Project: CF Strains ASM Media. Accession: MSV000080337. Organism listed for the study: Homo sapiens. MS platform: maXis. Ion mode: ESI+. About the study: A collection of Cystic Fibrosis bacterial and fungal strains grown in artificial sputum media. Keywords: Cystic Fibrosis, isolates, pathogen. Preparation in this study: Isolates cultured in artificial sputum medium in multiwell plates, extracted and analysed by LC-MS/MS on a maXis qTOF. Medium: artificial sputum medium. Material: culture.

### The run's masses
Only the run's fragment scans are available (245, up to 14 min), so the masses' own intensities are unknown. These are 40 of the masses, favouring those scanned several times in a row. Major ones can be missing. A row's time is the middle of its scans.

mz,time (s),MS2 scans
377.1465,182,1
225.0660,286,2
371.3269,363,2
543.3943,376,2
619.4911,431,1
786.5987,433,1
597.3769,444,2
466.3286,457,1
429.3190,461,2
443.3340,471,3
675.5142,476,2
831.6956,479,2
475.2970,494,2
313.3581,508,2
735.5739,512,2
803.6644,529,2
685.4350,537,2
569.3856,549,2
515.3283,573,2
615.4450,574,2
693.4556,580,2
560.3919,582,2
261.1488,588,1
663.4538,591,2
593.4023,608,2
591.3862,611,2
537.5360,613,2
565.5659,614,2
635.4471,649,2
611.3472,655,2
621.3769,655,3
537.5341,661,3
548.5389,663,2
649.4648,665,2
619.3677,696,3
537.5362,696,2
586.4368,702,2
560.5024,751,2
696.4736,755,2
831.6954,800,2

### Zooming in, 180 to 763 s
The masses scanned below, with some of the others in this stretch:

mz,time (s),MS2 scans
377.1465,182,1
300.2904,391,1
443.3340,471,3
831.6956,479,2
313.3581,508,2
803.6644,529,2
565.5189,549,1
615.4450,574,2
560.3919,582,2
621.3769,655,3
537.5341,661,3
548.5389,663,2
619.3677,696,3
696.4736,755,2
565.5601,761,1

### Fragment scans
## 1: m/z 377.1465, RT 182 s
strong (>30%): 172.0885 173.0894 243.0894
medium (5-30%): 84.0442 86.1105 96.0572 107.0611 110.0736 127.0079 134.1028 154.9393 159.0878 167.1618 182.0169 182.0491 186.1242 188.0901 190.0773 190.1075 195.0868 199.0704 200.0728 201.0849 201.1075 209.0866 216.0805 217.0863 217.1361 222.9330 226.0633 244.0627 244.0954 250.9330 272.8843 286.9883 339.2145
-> [M+H]+ of C17H20N4O6; best candidate, uncertain: Riboflavin, Cc1cc2nc3c(=O)[nH]c(=O)nc-3n(CC(O)C(O)C(O)CO)c2cc1C. Confidence 0.62. Class: Pteridines and derivatives.
Peak formulas, by exact mass: 84.0442 = C4H6NO+ | 107.0611 = C6H7N2+ | 159.0878 = C5H11N4O2+ | 186.1242 = C8H16N3O2+ (C9H5NO4 lost) | 190.1075 = C8H16NO4+ (C9H5N3O2 lost) | 199.0704 = C8H11N2O4+ (C9H10N2O2 lost) | 209.0866 = C5H13N4O5+ (C12H8O lost) | 216.0805 = C16H10N+ | 217.0863 = C13H13O3+ (C4H8N4O3 lost)
Chance of each structure for C17H20N4O6 [M+H]+: Riboflavin, Cc1cc2nc3c(=O)[nH]c(=O)nc-3n(CC(O)C(O)C(O)CO)c2cc1C (0.62) | Cc1ccc2c(nc3c(=O)[nH]c(=O)nc-3n2CC(O)C(O)C(O)CO)c1C (0.11) | Cc1cc2nc3[nH]c(=O)n(CC(O)C(O)C(O)CO)c(=O)c3nc2cc1C (0.04) | something else (0.23)

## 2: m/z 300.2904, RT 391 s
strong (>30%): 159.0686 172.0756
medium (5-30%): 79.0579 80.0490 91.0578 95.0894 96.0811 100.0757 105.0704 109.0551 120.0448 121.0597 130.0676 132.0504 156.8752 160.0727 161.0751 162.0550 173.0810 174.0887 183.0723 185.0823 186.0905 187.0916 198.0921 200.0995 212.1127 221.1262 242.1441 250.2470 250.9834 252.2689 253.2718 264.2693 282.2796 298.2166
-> Ion formula C18H38NO2+; adduct and structure open.

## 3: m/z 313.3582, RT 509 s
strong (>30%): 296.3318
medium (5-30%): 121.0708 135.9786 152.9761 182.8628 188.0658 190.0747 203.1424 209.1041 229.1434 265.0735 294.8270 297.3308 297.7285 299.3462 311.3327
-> Tentative composition C20H45N2+. Confidence 0.73.
Peak formulas, by exact mass: 296.3318 = C20H42N+ (NH3 lost)

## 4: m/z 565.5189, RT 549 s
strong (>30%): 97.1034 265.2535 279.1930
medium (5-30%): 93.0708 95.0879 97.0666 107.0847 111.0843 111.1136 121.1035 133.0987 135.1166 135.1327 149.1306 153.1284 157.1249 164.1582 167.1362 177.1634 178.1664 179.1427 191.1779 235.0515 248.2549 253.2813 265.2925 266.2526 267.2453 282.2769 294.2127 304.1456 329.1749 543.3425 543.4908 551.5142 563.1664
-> Tentative composition C36H69O4+. Much of the strong signal is not assigned to this ion.

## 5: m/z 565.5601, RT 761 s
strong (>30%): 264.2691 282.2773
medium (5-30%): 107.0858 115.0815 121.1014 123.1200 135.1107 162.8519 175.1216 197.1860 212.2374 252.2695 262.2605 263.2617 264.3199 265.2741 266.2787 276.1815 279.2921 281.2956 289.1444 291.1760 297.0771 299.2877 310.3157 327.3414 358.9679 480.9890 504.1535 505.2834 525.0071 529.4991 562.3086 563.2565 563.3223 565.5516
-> Low-mass fragments fit 121.1014 C9H13+, 107.0858 C8H11+.

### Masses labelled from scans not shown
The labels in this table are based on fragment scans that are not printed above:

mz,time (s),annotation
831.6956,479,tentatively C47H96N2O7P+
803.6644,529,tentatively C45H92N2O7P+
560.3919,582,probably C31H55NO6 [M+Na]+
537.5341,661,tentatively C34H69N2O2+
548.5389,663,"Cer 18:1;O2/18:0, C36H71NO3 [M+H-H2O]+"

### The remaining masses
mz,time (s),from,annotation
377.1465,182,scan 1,"tentatively Riboflavin, C17H20N4O6 [M+H]+"
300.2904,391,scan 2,probably C18H38NO2+
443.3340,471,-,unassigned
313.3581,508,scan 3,tentatively C20H45N2+
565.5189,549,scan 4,tentatively C36H69O4+ (the spectrum may be mixed)
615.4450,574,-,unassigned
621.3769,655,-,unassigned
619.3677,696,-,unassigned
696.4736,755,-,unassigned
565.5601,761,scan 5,unassigned